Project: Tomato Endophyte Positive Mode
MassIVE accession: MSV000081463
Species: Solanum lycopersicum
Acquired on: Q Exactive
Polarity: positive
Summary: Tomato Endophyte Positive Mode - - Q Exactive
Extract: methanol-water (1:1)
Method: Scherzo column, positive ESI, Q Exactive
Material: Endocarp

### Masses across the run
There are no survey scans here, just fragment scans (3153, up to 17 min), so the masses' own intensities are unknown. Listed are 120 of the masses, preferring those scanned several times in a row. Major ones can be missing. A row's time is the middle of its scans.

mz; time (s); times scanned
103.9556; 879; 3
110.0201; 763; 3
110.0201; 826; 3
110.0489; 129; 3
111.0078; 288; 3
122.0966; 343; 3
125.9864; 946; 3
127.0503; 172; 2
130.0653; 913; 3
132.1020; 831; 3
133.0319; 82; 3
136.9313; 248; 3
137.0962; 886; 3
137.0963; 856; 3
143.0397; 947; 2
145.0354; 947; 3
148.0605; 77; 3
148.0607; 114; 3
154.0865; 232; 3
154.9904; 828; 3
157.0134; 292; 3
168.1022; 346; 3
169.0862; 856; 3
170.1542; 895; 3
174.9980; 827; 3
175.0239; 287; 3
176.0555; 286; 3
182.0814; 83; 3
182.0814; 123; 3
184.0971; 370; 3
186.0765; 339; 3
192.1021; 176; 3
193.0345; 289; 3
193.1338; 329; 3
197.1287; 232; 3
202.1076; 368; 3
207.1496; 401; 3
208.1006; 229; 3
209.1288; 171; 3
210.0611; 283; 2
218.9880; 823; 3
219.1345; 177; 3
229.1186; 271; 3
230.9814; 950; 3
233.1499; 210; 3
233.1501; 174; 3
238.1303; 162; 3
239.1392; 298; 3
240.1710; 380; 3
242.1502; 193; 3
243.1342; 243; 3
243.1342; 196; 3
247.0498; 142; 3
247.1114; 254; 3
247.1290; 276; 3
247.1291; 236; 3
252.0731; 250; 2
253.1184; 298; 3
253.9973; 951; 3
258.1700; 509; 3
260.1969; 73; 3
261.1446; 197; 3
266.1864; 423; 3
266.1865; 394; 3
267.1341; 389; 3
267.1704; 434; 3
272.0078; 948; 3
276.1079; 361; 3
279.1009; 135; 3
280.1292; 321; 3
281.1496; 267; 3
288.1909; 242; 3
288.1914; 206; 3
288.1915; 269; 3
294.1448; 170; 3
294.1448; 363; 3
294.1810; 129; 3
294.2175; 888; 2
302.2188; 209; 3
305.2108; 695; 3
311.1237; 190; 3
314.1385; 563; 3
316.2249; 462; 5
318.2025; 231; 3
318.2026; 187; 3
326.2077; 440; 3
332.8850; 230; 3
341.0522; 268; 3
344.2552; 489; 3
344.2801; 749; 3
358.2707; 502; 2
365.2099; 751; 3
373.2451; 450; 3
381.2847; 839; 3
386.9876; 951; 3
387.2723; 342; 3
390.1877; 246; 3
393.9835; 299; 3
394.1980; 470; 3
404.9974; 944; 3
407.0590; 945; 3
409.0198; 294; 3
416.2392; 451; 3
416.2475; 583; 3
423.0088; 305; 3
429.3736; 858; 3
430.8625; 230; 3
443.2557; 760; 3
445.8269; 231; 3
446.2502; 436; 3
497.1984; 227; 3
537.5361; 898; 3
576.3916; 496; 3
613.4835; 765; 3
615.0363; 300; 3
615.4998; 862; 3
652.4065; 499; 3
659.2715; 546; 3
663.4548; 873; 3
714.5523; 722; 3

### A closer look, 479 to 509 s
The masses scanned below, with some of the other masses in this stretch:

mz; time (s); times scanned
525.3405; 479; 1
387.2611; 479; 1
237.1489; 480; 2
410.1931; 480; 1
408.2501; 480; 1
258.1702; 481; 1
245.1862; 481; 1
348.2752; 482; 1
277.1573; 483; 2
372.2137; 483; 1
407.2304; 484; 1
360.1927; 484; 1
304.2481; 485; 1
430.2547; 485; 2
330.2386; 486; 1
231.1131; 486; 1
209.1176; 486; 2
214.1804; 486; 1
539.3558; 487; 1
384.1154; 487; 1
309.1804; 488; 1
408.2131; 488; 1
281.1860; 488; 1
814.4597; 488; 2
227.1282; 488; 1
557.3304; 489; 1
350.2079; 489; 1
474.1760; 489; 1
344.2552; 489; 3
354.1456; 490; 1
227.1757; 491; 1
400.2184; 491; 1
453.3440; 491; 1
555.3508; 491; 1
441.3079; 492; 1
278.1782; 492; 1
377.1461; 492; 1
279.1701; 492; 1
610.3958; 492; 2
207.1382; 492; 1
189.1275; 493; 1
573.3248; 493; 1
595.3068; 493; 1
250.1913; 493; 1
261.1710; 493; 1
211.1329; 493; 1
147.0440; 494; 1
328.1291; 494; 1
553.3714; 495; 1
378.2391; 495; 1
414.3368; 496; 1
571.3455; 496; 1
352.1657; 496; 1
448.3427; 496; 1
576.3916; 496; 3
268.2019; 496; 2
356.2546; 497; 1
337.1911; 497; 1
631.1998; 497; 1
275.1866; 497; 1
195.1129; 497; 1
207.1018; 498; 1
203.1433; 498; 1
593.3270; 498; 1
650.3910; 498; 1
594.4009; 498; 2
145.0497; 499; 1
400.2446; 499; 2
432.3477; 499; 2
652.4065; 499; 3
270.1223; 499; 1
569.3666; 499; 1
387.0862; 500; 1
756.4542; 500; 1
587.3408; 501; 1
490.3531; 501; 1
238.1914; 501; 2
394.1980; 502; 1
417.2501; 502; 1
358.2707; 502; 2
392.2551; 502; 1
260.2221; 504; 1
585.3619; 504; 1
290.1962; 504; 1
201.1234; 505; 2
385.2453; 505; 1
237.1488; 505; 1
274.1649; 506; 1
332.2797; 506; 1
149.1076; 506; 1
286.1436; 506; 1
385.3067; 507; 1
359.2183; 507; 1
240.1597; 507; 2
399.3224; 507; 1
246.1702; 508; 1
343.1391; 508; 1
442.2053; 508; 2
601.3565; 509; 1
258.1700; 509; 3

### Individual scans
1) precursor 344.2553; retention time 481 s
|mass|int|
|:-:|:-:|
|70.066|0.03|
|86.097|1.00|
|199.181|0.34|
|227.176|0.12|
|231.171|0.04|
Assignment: Ion C17H34N3O4+, likely [M+H]+ of C17H33N3O4; structure open. Confidence 1.00.
Peak assignments: 227.176 C12H23N2O2+ | 199.181 C11H23N2O+ | 86.097 C5H12N+
Chance of each structure for C17H33N3O4 [M+H]+: Ile-Ile-Val, CCC(C)C(N)C(=O)NC(C(=O)NC(C(=O)O)C(C)C)C(C)CC: 0.18 | Leu-Ile-Val, CCC(C)C(NC(=O)C(N)CC(C)C)C(=O)NC(C(=O)O)C(C)C: 0.07 | Ile-Leu-Val, CCC(C)C(N)C(=O)NC(CC(C)C)C(=O)NC(C(=O)O)C(C)C: 0.07 | Leu-Leu-Val, CC(C)CC(N)C(=O)NC(CC(C)C)C(=O)NC(C(=O)O)C(C)C: 0.05 | not listed: 0.63

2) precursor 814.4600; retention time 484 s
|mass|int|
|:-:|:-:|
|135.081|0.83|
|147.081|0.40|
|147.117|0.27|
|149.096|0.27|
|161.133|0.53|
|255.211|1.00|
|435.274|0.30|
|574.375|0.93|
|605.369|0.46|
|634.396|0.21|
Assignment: Ion formula probably C41H68NO15+. A better scan would help confirm this. Confidence 0.82.
Peak assignments: 634.396 C35H56NO9+ | 605.369 C34H53O9+ | 574.375 C33H52NO7+ | 435.274 C25H39O6+ | 255.211 C19H27+ | 161.133 C12H17+ | 149.096 C10H13O+ | 147.117 C11H15+ | 147.081 C10H11O+ | 135.081 C9H11O+

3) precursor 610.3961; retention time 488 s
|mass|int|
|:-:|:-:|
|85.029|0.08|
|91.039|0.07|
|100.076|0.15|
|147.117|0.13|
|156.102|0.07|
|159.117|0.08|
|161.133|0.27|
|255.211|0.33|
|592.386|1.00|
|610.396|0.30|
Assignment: Ion C33H56NO9+, likely [M+H]+ of C33H55NO9; structure open. Confidence 0.99.
Peak assignments: 610.396 C33H56NO9+ precursor | 592.386 C33H54NO8+ loss of H2O | 255.211 C19H27+ | 161.133 C12H17+ | 159.117 C12H15+ | 156.102 C8H14NO2+ | 147.117 C11H15+ | 100.076 C5H10NO+ | 91.039 C3H7O3+ | 85.029 C4H5O2+
Chance of each structure for C33H55NO9 [M+H]+: CC1C2C(CC3C4CCC5CC(OC6OC(CO)C(O)C(O)C6O)CCC5(C)C4CCC32C)OC12NCC(CO)CC2O (in silico): 0.14 | not listed: 0.86

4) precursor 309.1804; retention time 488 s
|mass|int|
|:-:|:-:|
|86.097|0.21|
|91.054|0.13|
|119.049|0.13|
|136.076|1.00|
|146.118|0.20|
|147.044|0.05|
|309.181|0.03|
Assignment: Level 3: related to the [M+H]+ ion of H-Tyr-Leu-OH, CC(C)CC(NC(=O)C(N)Cc1ccc(O)cc1)C(=O)O, with +CH2 (+14.0157 Da). 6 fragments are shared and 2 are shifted. Formula C16H24N2O4, [M+H]+. Likely change: one more CH2 (methylated form or homolog). The link is tentative.
Peak assignments: 309.181 C16H25N2O4+ precursor | 147.044 C9H7O2+ | 146.118 C7H16NO2+ | 136.076 C8H10NO+ | 119.049 C8H7O+ | 91.054 C7H7+ | 86.097 C5H12N+

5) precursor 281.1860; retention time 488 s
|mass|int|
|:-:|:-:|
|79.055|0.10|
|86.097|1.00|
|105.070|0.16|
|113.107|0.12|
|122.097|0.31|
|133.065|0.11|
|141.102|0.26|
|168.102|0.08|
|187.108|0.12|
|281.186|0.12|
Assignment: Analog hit: Ile-Tyr | CCC(C)C(N)C(=O)NC(Cc1ccc(O)cc1)C(=O)O | [M+H]+ | delta -13.9793 | +H2 -O. 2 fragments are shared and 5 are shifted. Ion C15H25N2O3+, neutral C15H24N2O3. The formula is firmer than the structure.
Peak assignments: 281.186 C15H25N2O3+ precursor | 168.102 C9H14NO2+ | 133.065 C9H9O+ | 122.097 C8H12N+ | 105.070 C8H9+ | 86.097 C5H12N+

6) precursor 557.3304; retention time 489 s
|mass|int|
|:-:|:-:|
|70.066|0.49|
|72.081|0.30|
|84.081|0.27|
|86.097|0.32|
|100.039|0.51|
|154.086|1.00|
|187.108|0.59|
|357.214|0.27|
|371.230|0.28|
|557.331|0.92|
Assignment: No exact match. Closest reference: desmethylenylnocardamine, O=C1CCC(=O)N(O)CCCCCNC(=O)CCC(=O)N(O)CCCCNC(=O)CCC(=O)N(O)CCCCCN1 ([M+H]+ 587.3399), shifted by -30.0106 (-CH2O). 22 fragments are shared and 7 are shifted. Formula C25H44N6O8, [M+H]+. The scaffold is a hypothesis.
Peak assignments: 557.331 C25H45N6O8+ precursor | 371.230 C17H31N4O5+ | 357.214 C16H29N4O5+ | 187.108 C8H15N2O3+ | 154.086 C8H12NO2+ | 100.039 C4H6NO2+ | 86.097 C5H12N+ | 84.081 C5H10N+ | 72.081 C4H10N+ | 70.066 C4H8N+

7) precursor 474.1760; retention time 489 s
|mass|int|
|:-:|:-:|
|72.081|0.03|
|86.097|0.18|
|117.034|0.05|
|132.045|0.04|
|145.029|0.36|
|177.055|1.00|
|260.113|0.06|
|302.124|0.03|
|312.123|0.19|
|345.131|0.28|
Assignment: Ion formula C24H28NO9+; adduct and structure open. Confidence 0.90.
Peak assignments: 312.123 C18H18NO4+ | 260.113 C11H18NO6+ | 177.055 C10H9O3+ | 145.029 C9H5O2+ | 117.034 C8H5O+ | 86.097 C5H12N+

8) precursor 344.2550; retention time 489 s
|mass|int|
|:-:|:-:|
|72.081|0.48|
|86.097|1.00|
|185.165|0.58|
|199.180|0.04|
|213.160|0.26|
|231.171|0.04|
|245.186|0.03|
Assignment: Ion C17H34N3O4+, likely [M+H]+ of C17H33N3O4; structure open. Confidence 0.99.
Peak assignments: 231.171 C11H23N2O3+ | 213.160 C11H21N2O2+ | 199.180 C11H23N2O+ | 185.165 C10H21N2O+ | 86.097 C5H12N+ | 72.081 C4H10N+
Chance of each structure for C17H33N3O4 [M+H]+: Val-Ile-Ile, CCC(C)C(NC(=O)C(NC(=O)C(N)C(C)C)C(C)CC)C(=O)O: 0.06 | Val-Ile-Leu, CCC(C)C(NC(=O)C(N)C(C)C)C(=O)NC(CC(C)C)C(=O)O: 0.04 | Val-Leu-Ile, CCC(C)C(NC(=O)C(CC(C)C)NC(=O)C(N)C(C)C)C(=O)O: 0.03 | not listed: 0.87

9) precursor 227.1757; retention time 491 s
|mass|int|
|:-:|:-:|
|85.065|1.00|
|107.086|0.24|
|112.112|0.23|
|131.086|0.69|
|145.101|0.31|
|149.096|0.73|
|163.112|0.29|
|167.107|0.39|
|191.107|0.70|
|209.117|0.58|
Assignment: Ion formula C12H23N2O2+; adduct and structure open. Another ion of the same compound would help confirm this. Confidence 0.97.
Peak assignments: 167.107 C10H15O2+ loss of C2H8N2 | 163.112 C11H15O+ | 149.096 C10H13O+ | 145.101 C11H13+ | 131.086 C10H11+ | 112.112 C7H14N+ | 107.086 C8H11+ | 85.065 C5H9O+

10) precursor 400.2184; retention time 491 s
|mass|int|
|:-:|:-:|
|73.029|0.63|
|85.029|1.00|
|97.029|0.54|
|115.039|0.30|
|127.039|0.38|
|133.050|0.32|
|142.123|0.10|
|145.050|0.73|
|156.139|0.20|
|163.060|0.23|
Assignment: Ion C16H34NO10+, likely [M+NH4]+ of C16H30O10; structure open. Confidence 0.97. Likely class: Fatty Acyls.
Peak assignments: 163.060 C6H11O5+ | 156.139 C9H18NO+ | 145.050 C6H9O4+ | 133.050 C5H9O4+ | 127.039 C6H7O3+ | 115.039 C5H7O3+ | 97.029 C5H5O2+ | 85.029 C4H5O2+ | 73.029 C3H5O2+
Chance of each structure for C16H30O10 [M+NH4]+: CC(C)CCOC1OC(COC2OCC(O)C(O)C2O)C(O)C(O)C1O: 0.10 | CCCCCOC1OC(COC2OCC(O)C(O)C2O)C(O)C(O)C1O (in silico): 0.08 | not listed: 0.82

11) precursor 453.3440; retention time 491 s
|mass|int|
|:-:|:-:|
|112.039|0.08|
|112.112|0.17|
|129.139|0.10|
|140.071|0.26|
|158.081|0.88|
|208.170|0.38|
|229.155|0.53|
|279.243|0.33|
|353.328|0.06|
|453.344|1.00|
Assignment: Ion formula probably C24H45N4O4+. Confidence 0.80.
Peak assignments: 453.344 C24H45N4O4+ precursor | 353.328 C20H41N4O+ | 279.243 C17H31N2O+ | 229.155 C11H21N2O3+ | 208.170 C13H22NO+ | 158.081 C7H12NO3+ | 140.071 C7H10NO2+ | 129.139 C7H17N2+ | 112.112 C7H14N+ | 112.039 C5H6NO2+

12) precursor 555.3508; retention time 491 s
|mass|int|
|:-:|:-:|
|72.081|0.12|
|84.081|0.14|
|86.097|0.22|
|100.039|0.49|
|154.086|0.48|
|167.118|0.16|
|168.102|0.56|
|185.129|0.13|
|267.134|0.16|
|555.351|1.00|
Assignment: Ion formula probably C26H47N6O7+. Confidence 0.90.
Peak assignments: 555.351 C26H47N6O7+ precursor | 267.134 C13H19N2O4+ | 185.129 C9H17N2O2+ | 168.102 C9H14NO2+ | 167.118 C9H15N2O+ | 154.086 C8H12NO2+ | 100.039 C4H6NO2+ | 86.097 C5H12N+ | 84.081 C5H10N+ | 72.081 C4H10N+

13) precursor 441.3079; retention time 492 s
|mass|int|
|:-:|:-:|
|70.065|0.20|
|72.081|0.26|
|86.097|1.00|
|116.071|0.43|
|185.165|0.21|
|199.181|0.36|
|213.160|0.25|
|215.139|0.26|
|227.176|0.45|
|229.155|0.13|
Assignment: Ion C22H41N4O5+, likely [M+H]+ of C22H40N4O5; structure open. Confidence 1.00.
Peak assignments: 229.155 C11H21N2O3+ | 227.176 C12H23N2O2+ | 215.139 C10H19N2O3+ | 213.160 C11H21N2O2+ | 199.181 C11H23N2O+ | 185.165 C10H21N2O+ | 116.071 C5H10NO2+ | 86.097 C5H12N+ | 72.081 C4H10N+ | 70.065 C4H8N+

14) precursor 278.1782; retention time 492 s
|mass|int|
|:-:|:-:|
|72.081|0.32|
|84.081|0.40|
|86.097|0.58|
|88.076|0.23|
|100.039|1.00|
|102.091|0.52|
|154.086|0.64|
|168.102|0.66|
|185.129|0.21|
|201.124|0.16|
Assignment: By mass alone: 102.091 C5H12NO+, 88.076 C4H10NO+, 86.097 C5H12N+, 84.081 C5H10N+, 72.081 C4H10N+. Often a marker: 86.097 (leucine or isoleucine immonium), 84.081 (lysine or pipecolate immonium); isomers are possible. Candidate ion formulas, none certain: C13H28NO3S+, score 0.18.

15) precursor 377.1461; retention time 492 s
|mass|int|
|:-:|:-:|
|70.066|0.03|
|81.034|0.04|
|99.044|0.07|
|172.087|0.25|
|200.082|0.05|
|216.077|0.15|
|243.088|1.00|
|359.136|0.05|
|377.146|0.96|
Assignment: Riboflavin, C17H20N4O6, [M+H]+, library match (level 2). SMILES Cc1cc2nc3c(=O)[nH]c(=O)nc-3n(CC(O)C(O)C(O)CO)c2cc1C. Class: Organoheterocyclic compounds > Pteridines and derivatives.
Peak assignments: 377.146 C17H21N4O6+ precursor | 359.136 C17H19N4O5+ loss of H2O | 216.077 C11H10N3O2+ | 200.082 C11H10N3O+ | 172.087 C10H10N3+ | 99.044 C5H7O2+ | 81.034 C5H5O+

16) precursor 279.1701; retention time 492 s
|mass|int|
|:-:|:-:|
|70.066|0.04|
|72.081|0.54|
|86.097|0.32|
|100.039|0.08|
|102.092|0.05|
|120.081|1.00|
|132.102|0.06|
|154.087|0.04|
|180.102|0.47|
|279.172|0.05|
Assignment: Ion formula C15H23N2O3+; adduct and structure open. May be an in-source fragment. Confidence 1.00.
Peak assignments: 279.172 C15H23N2O3+ precursor | 180.102 C10H14NO2+ loss of C5H9NO | 154.087 C8H12NO2+ | 132.102 C6H14NO2+ | 120.081 C8H10N+ | 102.092 C5H12NO+ | 100.039 C4H6NO2+ | 86.097 C5H12N+ | 72.081 C4H10N+ | 70.066 C4H8N+

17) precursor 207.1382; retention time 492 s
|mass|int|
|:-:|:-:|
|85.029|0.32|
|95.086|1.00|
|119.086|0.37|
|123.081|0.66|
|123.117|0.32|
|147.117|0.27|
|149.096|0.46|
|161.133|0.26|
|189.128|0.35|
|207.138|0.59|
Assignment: Ion formula C13H19O2+; adduct and structure open. Confidence 1.00.
Peak assignments: 207.138 C13H19O2+ precursor | 189.128 C13H17O+ loss of H2O | 161.133 C12H17+ loss of CH2O2 | 149.096 C10H13O+ loss of C3H6O | 147.117 C11H15+ loss of C2H4O2 | 123.117 C9H15+ loss of C4H4O2 | 123.081 C8H11O+ loss of C5H8O | 119.086 C9H11+ loss of C4H8O2 | 95.086 C7H11+ | 85.029 C4H5O2+
Chance of each structure for C13H18O2 [M+H]+: 4-Oxo-b-ionone, CC(=O)C=CC1=C(C)C(=O)CCC1(C)C: 0.08 | 3,5,5-trimethyl-4-[(E)-3-oxobut-1-enyl]cyclohex-2-en-1-one, CC(=O)C=CC1C(C)=CC(=O)CC1(C)C: 0.05 | not listed: 0.87

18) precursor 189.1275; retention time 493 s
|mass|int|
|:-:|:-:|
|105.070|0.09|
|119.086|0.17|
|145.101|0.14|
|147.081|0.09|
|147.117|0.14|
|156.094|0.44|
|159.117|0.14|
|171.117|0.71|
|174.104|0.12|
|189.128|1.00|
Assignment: Ion formula C13H17O+; adduct and structure open. Confidence 1.00.
Peak assignments: 189.128 C13H17O+ precursor | 174.104 C12H14O+• | 171.117 C13H15+ loss of H2O | 159.117 C12H15+ loss of CH2O | 156.094 C12H12+• | 147.117 C11H15+ loss of C2H2O | 147.081 C10H11O+ loss of C3H6 | 145.101 C11H13+ loss of C2H4O | 119.086 C9H11+ loss of C4H6O | 105.070 C8H9+ loss of C5H8O

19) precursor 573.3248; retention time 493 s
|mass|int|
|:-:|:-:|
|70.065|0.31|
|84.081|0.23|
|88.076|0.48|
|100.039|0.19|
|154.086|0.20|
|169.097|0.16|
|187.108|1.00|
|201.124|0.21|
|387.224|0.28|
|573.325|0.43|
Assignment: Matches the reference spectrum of 1,11,21-trihydroxy-1,6,11,16,21,26-hexazacyclohentriacontane-2,5,12,15,22,25-hexone. Formula C25H44N6O9, ion [M+H]+, structure O=C1CCC(=O)N(O)CCCCCNC(=O)CCC(=O)N(O)CCCCNC(=O)CCC(=O)N(O)CCCCN1. Compound class: Macrolactams.
Peak assignments: 573.325 C25H45N6O9+ precursor | 387.224 C17H31N4O6+ | 201.124 C9H17N2O3+ | 187.108 C8H15N2O3+ | 169.097 C8H13N2O2+ | 154.086 C8H12NO2+ | 100.039 C4H6NO2+ | 88.076 C4H10NO+ | 84.081 C5H10N+ | 70.065 C4H8N+

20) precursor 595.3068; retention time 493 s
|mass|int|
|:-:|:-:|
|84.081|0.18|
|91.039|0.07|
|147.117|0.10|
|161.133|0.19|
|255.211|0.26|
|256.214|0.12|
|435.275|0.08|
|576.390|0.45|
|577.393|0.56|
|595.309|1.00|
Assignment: Appears at about the same time as scan 19, and together they fit one molecule, C25H44N6O9, as [M+H]+ there and [M+Na]+ here. Going by this scan only: By mass alone: 161.133 C12H17+, 147.117 C11H15+, 91.039 C3H7O3+, 84.081 C5H10N+. Often a marker: 84.081 (lysine or pipecolate immonium); isomers are possible.

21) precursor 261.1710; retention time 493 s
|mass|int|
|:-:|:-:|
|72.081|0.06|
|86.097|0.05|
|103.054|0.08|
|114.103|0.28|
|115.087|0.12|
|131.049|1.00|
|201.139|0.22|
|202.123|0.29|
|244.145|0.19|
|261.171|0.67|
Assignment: Ion C14H21N4O+, likely [M+H]+ of C14H20N4O; structure open. Confidence 0.99.
Peak assignments: 261.171 C14H21N4O+ precursor | 244.145 C14H18N3O+ loss of NH3 | 202.123 C13H16NO+ loss of CH5N3 | 201.139 C13H17N2+ loss of CH4N2O | 131.049 C9H7O+ | 115.087 C5H11N2O+ | 114.103 C5H12N3+ | 103.054 C8H7+ | 86.097 C5H12N+ | 72.081 C4H10N+
Chance of each structure for C14H20N4O [M+H]+: N-[4-(diaminomethylideneamino)butyl]-3-phenylprop-2-enamide, N=C(N)NCCCCNC(=O)C=Cc1ccccc1 (in silico): 0.17 | not listed: 0.83

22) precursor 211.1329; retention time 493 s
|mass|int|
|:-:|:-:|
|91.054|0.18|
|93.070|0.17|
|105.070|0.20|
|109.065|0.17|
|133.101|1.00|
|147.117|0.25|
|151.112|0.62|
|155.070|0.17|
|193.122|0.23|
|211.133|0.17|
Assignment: C12H18O3, seen as [M+H]+. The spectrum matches Jasmonic acid, C(C=CCC)C1C(=O)CCC1CC(=O)O (MSI level 2).
Peak assignments: 211.133 C12H19O3+ precursor | 193.122 C12H17O2+ loss of H2O | 155.070 C8H11O3+ (piece *CC1C(=O)CCC1CC(=O)O) | 151.112 C10H15O+ (piece *C1CCC(=O)C1CC=CCC) | 147.117 C11H15+ loss of CH2O2 + H2O | 133.101 C10H13+ loss of C2H6O3 | 109.065 C7H9O+ | 105.070 C8H9+ | 93.070 C7H9+ | 91.054 C7H7+

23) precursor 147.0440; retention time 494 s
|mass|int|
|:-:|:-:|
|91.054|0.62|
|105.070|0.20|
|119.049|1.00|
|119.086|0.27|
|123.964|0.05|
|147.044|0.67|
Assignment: Ion formula C9H7O2+; adduct and structure open. May be an in-source fragment. Confidence 1.00.
Peak assignments: 147.044 C9H7O2+ precursor | 119.049 C8H7O+ loss of CO | 91.054 C7H7+ loss of C2O2

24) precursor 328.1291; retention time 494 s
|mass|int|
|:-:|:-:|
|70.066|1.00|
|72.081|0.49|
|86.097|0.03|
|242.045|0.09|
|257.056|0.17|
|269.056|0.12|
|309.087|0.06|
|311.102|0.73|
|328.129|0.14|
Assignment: Ion C17H18N3O4+, likely [M+H]+ of C17H17N3O4; structure open. Confidence 0.87.
Peak assignments: 328.129 C17H18N3O4+ precursor | 311.102 C17H15N2O4+ loss of NH3 | 269.056 C14H9N2O4+ loss of C3H9N | 257.056 C13H9N2O4+ loss of C4H9N | 242.045 C13H8NO4+ loss of C4H10N2 | 72.081 C4H10N+ | 70.066 C4H8N+

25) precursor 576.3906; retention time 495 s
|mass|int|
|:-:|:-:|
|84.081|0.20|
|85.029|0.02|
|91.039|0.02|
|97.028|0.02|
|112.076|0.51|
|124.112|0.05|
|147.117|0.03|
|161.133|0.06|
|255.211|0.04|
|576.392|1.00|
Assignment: Ion C33H54NO7+, likely [M+H]+ of C33H53NO7; structure open. Confidence 0.71.
Peak assignments: 576.392 C33H54NO7+ precursor | 255.211 C19H27+ | 161.133 C12H17+ | 147.117 C11H15+ | 124.112 C8H14N+ | 112.076 C6H10NO+ | 91.039 C3H7O3+ | 85.029 C4H5O2+ | 84.081 C5H10N+

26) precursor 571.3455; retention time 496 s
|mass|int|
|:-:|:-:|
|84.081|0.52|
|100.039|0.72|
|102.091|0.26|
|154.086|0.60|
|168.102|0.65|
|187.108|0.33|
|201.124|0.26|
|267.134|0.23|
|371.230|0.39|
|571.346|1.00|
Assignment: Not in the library, but it fragments like desmethylenylnocardamine (O=C1CCC(=O)N(O)CCCCCNC(=O)CCC(=O)N(O)CCCCNC(=O)CCC(=O)N(O)CCCCCN1) offset by -15.9949 = -O. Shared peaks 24, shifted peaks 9. That gives C26H46N6O8 ([M+H]+). Suggests one oxygen fewer (a deoxy form). The scaffold is a hypothesis.
Peak assignments: 571.346 C26H47N6O8+ precursor | 371.230 C17H31N4O5+ | 267.134 C13H19N2O4+ | 201.124 C9H17N2O3+ | 187.108 C8H15N2O3+ | 168.102 C9H14NO2+ | 154.086 C8H12NO2+ | 102.091 C5H12NO+ | 100.039 C4H6NO2+ | 84.081 C5H10N+

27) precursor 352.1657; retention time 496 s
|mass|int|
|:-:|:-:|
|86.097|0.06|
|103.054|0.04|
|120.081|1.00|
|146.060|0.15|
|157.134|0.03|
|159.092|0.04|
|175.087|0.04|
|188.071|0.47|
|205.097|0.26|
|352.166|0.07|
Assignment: Neutral formula C20H21N3O3 ([M+H]+); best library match H-phe-trp-oh, SMILES NC(Cc1ccccc1)C(=O)NC(Cc1c[nH]c2ccccc12)C(=O)O.
Peak assignments: 352.166 C20H22N3O3+ precursor | 205.097 C11H13N2O2+ (piece *NC(Cc1c[nH]c2ccccc12)C(=O)O) | 188.071 C11H10NO2+ (piece *C(Cc1c[nH]c2ccccc12)C(=O)O) | 175.087 C10H11N2O+ | 159.092 C10H11N2+ tryptophan immonium | 146.060 C9H8NO+ | 120.081 C8H10N+ phenylalanine immonium | 103.054 C8H7+

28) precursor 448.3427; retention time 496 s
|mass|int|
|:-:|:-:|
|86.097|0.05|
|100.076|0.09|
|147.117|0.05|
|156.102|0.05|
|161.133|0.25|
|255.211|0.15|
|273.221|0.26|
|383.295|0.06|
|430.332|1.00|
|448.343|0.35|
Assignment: Ion formula C27H46NO4+; adduct and structure open. Confidence 1.00. Likely class: Steroids and steroid derivatives.
Peak assignments: 448.343 C27H46NO4+ precursor | 430.332 C27H44NO3+ loss of H2O | 383.295 C26H39O2+ | 273.221 C19H29O+ | 255.211 C19H27+ | 161.133 C12H17+ | 156.102 C8H14NO2+ | 147.117 C11H15+ | 100.076 C5H10NO+ | 86.097 C5H12N+

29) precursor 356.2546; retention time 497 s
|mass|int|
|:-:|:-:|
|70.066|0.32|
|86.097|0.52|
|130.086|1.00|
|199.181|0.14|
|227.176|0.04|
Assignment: Ion C18H34N3O4+, likely [M+H]+ of C18H33N3O4; structure open. Confidence 0.99.
Peak assignments: 199.181 C11H23N2O+ | 130.086 C6H12NO2+ | 86.097 C5H12N+ | 70.066 C4H8N+

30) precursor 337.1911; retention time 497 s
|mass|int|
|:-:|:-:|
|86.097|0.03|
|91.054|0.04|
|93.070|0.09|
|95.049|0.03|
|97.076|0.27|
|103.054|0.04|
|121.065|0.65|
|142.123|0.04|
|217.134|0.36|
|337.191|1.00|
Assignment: Ion formula C21H25N2O2+; adduct and structure open. Confidence 0.99.
Peak assignments: 337.191 C21H25N2O2+ precursor | 217.134 C13H17N2O+ | 142.123 C8H16NO+ | 121.065 C8H9O+ | 103.054 C8H7+ | 97.076 C5H9N2+ | 93.070 C7H9+ | 91.054 C7H7+

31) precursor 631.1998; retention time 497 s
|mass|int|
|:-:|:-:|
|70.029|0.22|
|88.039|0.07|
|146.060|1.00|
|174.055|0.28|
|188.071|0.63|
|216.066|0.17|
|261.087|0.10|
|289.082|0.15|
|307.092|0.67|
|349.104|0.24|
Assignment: Tentatively O=C(O)CC(NC(=O)CC1C(=O)N(C2OC(CO)C(OC3OC(CO)C(O)C(O)C3O)C(O)C2O)c2ccccc21)C(=O)O or a related isomer (C26H34N2O16, [M+H]+). Confidence 0.51.
Peak assignments: 349.104 C16H17N2O7+ | 307.092 C14H15N2O6+ | 289.082 C14H13N2O5+ | 261.087 C13H13N2O4+ | 216.066 C12H10NO3+ | 188.071 C11H10NO2+ | 174.055 C10H8NO2+ | 146.060 C9H8NO+ | 88.039 C3H6NO2+ | 70.029 C3H4NO+
Chance of each structure for C26H34N2O16 [M+H]+: O=C(O)CC(NC(=O)CC1C(=O)N(C2OC(CO)C(OC3OC(CO)C(O)C(O)C3O)C(O)C2O)c2ccccc21)C(=O)O: 0.35 | not listed: 0.65

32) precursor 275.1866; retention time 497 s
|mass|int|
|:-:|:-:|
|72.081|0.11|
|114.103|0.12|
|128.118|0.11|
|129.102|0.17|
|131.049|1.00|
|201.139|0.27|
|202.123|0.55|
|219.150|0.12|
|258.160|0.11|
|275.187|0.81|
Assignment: Ion C15H23N4O+, likely [M+H]+ of C15H22N4O; structure open. Confidence 0.92.
Peak assignments: 275.187 C15H23N4O+ precursor | 258.160 C15H20N3O+ loss of NH3 | 219.150 C13H19N2O+ loss of C2H4N2 | 202.123 C13H16NO+ loss of C2H7N3 | 201.139 C13H17N2+ loss of C2H6N2O | 131.049 C9H7O+ | 129.102 C6H13N2O+ | 128.118 C6H14N3+ | 114.103 C5H12N3+ | 72.081 C4H10N+
Chance of each structure for C15H22N4O [M+H]+: CNC(=N)NCCCCNC(=O)C=Cc1ccccc1 (in silico): 0.19 | not listed: 0.81

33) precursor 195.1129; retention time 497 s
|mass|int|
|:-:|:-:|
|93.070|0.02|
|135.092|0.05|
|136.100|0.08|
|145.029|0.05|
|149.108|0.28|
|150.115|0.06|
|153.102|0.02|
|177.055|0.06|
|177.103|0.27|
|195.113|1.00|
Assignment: Ion C10H15N2O2+, likely [M+H]+ of C10H14N2O2; structure open. Confidence 0.88.
Peak assignments: 195.113 C10H15N2O2+ precursor | 177.103 C10H13N2O+ loss of H2O | 153.102 C8H13N2O+ loss of C2H2O | 150.115 C9H14N2+• | 149.108 C9H13N2+ loss of CH2O2 | 136.100 C8H12N2+• | 135.092 C8H11N2+ loss of C2H4O2 | 93.070 C7H9+
Chance of each structure for C10H14N2O2 [M+H]+: Cc1nc(C)c(CCC(=O)O)nc1C (in silico): 0.14 | not listed: 0.86

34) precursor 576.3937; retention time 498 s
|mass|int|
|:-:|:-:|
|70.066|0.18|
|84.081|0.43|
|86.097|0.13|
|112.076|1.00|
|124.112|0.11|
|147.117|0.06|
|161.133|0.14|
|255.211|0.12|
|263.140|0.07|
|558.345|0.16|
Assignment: Ion formula probably C33H54NO7+. Confidence 0.76.
Peak assignments: 255.211 C19H27+ | 161.133 C12H17+ | 147.117 C11H15+ | 124.112 C8H14N+ | 112.076 C6H10NO+ | 86.097 C5H12N+ | 84.081 C5H10N+ | 70.066 C4H8N+

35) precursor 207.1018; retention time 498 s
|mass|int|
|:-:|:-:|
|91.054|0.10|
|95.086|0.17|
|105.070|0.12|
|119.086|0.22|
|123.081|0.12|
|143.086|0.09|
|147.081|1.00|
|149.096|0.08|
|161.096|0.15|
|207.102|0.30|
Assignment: Ion formula C12H15O3+; adduct and structure open. Confidence 1.00.
Peak assignments: 207.102 C12H15O3+ precursor | 161.096 C11H13O+ loss of CH2O2 | 149.096 C10H13O+ loss of C2H2O2 | 147.081 C10H11O+ loss of C2H4O2 | 143.086 C11H11+ loss of CH2O2 + H2O | 123.081 C8H11O+ loss of C4H4O2 | 119.086 C9H11+ loss of C3H4O3 | 105.070 C8H9+ | 95.086 C7H11+ | 91.054 C7H7+

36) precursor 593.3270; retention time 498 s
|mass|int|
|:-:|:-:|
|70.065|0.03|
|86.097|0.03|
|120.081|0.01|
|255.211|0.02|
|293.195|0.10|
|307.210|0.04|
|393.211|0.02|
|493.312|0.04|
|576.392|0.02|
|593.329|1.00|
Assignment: Comes out with scan 26, and together they fit one molecule, C26H46N6O8, as [M+H]+ there and [M+Na]+ here. That would make the ion C26H46N6NaO8+.
Peak assignments: 593.329 C26H46N6NaO8+ precursor | 255.211 C19H27+ | 120.081 C8H10N+ | 86.097 C5H12N+ | 70.065 C4H8N+

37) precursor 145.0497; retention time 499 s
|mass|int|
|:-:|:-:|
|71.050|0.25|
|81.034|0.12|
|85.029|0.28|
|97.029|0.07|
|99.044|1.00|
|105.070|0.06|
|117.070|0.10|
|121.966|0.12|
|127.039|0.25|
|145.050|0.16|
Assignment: Ion formula C6H9O4+; adduct and structure open. May be an in-source fragment. Confidence 1.00.
Peak assignments: 145.050 C6H9O4+ precursor | 127.039 C6H7O3+ loss of H2O | 99.044 C5H7O2+ loss of CH2O2 | 97.029 C5H5O2+ loss of CH4O2 | 85.029 C4H5O2+ loss of C2H4O2 | 81.034 C5H5O+ loss of CH2O2 + H2O | 71.050 C4H7O+ loss of C2H2O3

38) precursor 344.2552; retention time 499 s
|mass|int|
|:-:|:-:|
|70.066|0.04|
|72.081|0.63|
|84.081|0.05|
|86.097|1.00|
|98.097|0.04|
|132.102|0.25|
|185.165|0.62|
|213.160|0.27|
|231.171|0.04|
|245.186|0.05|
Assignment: Ion C17H34N3O4+, likely [M+H]+ of C17H33N3O4; structure open. Confidence 0.97. Likely class: Polypeptides.
Peak assignments: 245.186 C12H25N2O3+ loss of C5H9NO | 213.160 C11H21N2O2+ | 185.165 C10H21N2O+ | 132.102 C6H14NO2+ | 98.097 C6H12N+ | 86.097 C5H12N+ | 84.081 C5H10N+ | 72.081 C4H10N+ | 70.066 C4H8N+
Chance of each structure for C17H33N3O4 [M+H]+: Val-Ile-Ile, CCC(C)C(NC(=O)C(NC(=O)C(N)C(C)C)C(C)CC)C(=O)O: 0.06 | Val-Ile-Leu, CCC(C)C(NC(=O)C(N)C(C)C)C(=O)NC(CC(C)C)C(=O)O: 0.04 | Val-Leu-Ile, CCC(C)C(NC(=O)C(CC(C)C)NC(=O)C(N)C(C)C)C(=O)O: 0.03 | not listed: 0.87

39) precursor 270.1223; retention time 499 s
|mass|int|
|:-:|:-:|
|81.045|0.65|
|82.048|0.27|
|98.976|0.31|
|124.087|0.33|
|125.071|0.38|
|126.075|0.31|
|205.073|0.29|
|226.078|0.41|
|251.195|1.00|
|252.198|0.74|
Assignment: By mass alone: 125.071 C6H9N2O+, 124.087 C6H10N3+, 81.045 C4H5N2+.

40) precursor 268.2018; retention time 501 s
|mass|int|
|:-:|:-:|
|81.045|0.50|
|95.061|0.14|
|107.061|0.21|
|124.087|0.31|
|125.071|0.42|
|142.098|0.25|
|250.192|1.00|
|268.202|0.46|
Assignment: Tentatively CCCCCCCC(=O)NC(CO)Cc1cnc[nH]1 (C14H25N3O2, [M+H]+). Confidence 0.64. Likely class: Fatty Acyls.
Peak assignments: 268.202 C14H26N3O2+ precursor | 250.192 C14H24N3O+ loss of H2O | 142.098 C6H12N3O+ | 125.071 C6H9N2O+ | 124.087 C6H10N3+ | 107.061 C6H7N2+ | 95.061 C5H7N2+ | 81.045 C4H5N2+
Chance of each structure for C14H25N3O2 [M+H]+: CCCCCCCC(=O)NC(CO)Cc1cnc[nH]1: 0.64 | not listed: 0.36

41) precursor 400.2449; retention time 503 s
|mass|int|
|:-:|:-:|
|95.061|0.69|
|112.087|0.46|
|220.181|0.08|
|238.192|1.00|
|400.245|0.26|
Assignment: Ion C19H34N3O6+, likely [M+H]+ of C19H33N3O6; structure open. Confidence 0.93.
Peak assignments: 400.245 C19H34N3O6+ precursor | 238.192 C13H24N3O+ | 220.181 C13H22N3+ | 112.087 C5H10N3+ | 95.061 C5H7N2+
Chance of each structure for C19H33N3O6 [M+H]+: CCCCCCCC(=O)NCCc1cncn1C1OC(CO)C(O)C(O)C1O (in silico): 0.18 | not listed: 0.82

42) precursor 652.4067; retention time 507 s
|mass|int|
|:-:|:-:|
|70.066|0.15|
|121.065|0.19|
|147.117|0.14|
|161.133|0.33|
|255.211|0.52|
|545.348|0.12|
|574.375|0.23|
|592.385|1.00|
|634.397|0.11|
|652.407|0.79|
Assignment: Ion C35H58NO10+, likely [M+H]+ of C35H57NO10; structure open. Confidence 0.94. Likely class: Steroids and steroid derivatives.
Peak assignments: 652.407 C35H58NO10+ precursor | 634.397 C35H56NO9+ loss of H2O | 592.385 C33H54NO8+ loss of C2H4O2 | 574.375 C33H52NO7+ loss of C2H6O3 | 545.348 C32H49O7+ | 255.211 C19H27+ | 161.133 C12H17+ | 147.117 C11H15+ | 121.065 C8H9O+ | 70.066 C4H8N+
Chance of each structure for C35H57NO10 [M+H]+: CC(=O)OC1CC(CO)CNC12OC1CC3C4CCC5CC(OC6OC(CO)C(O)C(O)C6O)CCC5(C)C4CCC3(C)C1C2C (in silico): 0.11 | not listed: 0.89

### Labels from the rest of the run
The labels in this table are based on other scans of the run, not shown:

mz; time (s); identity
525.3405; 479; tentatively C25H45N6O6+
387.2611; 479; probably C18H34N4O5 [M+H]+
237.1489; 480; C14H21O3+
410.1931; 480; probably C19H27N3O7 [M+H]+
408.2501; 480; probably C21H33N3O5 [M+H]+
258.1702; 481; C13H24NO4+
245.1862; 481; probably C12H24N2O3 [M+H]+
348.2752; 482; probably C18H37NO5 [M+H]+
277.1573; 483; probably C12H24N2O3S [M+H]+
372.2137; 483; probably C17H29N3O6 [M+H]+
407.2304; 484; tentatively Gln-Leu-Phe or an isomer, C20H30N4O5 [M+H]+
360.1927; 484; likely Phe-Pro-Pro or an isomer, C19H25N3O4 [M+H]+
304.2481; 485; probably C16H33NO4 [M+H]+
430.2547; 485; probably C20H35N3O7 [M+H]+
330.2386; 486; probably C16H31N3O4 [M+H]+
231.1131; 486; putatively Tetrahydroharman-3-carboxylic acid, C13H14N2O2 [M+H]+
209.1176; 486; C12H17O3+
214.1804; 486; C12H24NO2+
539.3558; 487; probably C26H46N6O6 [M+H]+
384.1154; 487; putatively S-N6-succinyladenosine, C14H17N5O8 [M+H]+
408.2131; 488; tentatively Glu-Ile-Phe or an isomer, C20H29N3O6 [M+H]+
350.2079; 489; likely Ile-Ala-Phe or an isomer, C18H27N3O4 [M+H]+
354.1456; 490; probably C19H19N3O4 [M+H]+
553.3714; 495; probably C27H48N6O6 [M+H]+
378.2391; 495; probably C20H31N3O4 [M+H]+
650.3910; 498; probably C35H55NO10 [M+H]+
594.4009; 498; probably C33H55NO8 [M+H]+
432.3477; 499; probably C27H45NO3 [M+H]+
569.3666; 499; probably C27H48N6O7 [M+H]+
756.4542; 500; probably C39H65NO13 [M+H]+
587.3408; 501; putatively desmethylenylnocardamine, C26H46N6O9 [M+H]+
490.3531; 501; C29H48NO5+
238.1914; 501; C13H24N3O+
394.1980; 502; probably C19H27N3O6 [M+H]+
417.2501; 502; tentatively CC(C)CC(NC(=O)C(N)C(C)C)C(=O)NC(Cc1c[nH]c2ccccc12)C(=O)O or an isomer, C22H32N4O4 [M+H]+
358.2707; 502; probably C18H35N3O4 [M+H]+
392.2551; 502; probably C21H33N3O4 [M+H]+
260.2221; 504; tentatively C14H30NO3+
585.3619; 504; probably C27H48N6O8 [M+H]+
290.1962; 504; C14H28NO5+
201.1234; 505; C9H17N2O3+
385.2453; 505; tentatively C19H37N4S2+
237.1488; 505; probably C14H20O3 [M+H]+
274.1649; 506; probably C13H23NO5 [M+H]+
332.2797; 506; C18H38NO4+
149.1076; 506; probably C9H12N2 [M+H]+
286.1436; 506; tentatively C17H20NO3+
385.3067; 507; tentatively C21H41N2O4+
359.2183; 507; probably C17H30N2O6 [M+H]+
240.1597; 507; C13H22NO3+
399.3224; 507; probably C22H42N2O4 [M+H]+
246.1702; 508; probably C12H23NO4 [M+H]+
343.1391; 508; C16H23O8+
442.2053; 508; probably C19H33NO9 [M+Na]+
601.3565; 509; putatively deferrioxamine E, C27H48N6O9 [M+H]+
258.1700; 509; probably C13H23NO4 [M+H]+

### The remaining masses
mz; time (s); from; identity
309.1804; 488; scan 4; probably C16H24N2O4 [M+H]+
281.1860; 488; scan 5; probably C15H24N2O3 [M+H]+
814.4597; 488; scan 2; tentatively C41H68NO15+
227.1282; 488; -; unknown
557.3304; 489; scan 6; probably C25H44N6O8 [M+H]+
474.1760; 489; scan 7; C24H28NO9+
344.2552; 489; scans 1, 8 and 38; probably C17H33N3O4 [M+H]+
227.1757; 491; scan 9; probably C12H23N2O2+
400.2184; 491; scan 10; probably C16H30O10 [M+NH4]+
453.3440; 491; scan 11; tentatively C24H45N4O4+
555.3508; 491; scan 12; tentatively C26H47N6O7+
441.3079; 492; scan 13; probably C22H40N4O5 [M+H]+
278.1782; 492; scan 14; unknown
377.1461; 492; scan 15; putatively Riboflavin, C17H20N4O6 [M+H]+
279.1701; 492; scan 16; C15H23N2O3+
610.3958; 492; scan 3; probably C33H55NO9 [M+H]+
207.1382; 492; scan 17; C13H19O2+
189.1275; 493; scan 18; C13H17O+
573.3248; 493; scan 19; putatively 1,11,21-trihydroxy-1,6,11,16,21,26-hexazacyclohentriacontane-2,5,12,15,22,25-hexone, C25H44N6O9 [M+H]+
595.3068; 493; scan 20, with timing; probably [M+Na]+ of the molecule that gives 573.3248 (C25H44N6O9)
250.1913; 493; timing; probably [M+H-H2O]+ of the molecule that gives 268.2019 (tentatively CCCCCCCC(=O)NC(CO)Cc1cnc[nH]1)
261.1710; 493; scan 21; probably C14H20N4O [M+H]+
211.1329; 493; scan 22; putatively Jasmonic acid, C12H18O3 [M+H]+
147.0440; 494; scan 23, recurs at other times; C9H7O2+ (perhaps background, or a peak's tail)
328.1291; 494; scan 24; probably C17H17N3O4 [M+H]+
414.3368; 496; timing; probably [M+H-H2O]+ of the molecule that gives 432.3477 (C27H45NO3)
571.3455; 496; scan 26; probably C26H46N6O8 [M+H]+
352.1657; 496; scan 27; putatively H-phe-trp-oh, C20H21N3O3 [M+H]+
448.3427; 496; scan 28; C27H46NO4+
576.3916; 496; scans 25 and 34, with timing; probably [M+H-H2O]+ of the molecule that gives 594.4009 (C33H55NO8)
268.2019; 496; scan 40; tentatively CCCCCCCC(=O)NC(CO)Cc1cnc[nH]1, C14H25N3O2 [M+H]+
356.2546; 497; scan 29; probably C18H33N3O4 [M+H]+
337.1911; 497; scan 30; C21H25N2O2+
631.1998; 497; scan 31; tentatively O=C(O)CC(NC(=O)CC1C(=O)N(C2OC(CO)C(OC3OC(CO)C(O)C(O)C3O)C(O)C2O)c2ccccc21)C(=O)O or an isomer, C26H34N2O16 [M+H]+
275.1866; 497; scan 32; probably C15H22N4O [M+H]+
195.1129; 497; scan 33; probably C10H14N2O2 [M+H]+
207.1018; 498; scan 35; C12H15O3+
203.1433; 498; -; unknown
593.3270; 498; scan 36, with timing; probably [M+Na]+ of the molecule that gives 571.3455 (C26H46N6O8)
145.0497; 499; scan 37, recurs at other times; C6H9O4+ (perhaps background, or a peak's tail)
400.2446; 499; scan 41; probably C19H33N3O6 [M+H]+
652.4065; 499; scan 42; probably C35H57NO10 [M+H]+
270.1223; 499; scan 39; unknown
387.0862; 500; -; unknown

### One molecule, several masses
- At 493 s, 2 masses probably come from one molecule, putatively 1,11,21-trihydroxy-1,6,11,16,21,26-hexazacyclohentriacontane-2,5,12,15,22,25-hexone (C25H44N6O9): 573.3248 [M+H]+ and 595.3068 [M+Na]+.
- At 496 s, 2 masses probably come from one molecule, C26H46N6O8: 571.3455 [M+H]+ and 593.3270 [M+Na]+.
- At 496 s, 2 masses probably come from one molecule, tentatively CCCCCCCC(=O)NC(CO)Cc1cnc[nH]1 (C14H25N3O2): 268.2019 [M+H]+ and 250.1913 [M+H-H2O]+.
- At 498 s, 2 masses probably come from one molecule, C33H55NO8: 594.4009 [M+H]+ and 576.3916 [M+H-H2O]+.
- At 499 s, 2 masses probably come from one molecule, C27H45NO3: 432.3477 [M+H]+ and 414.3368 [M+H-H2O]+.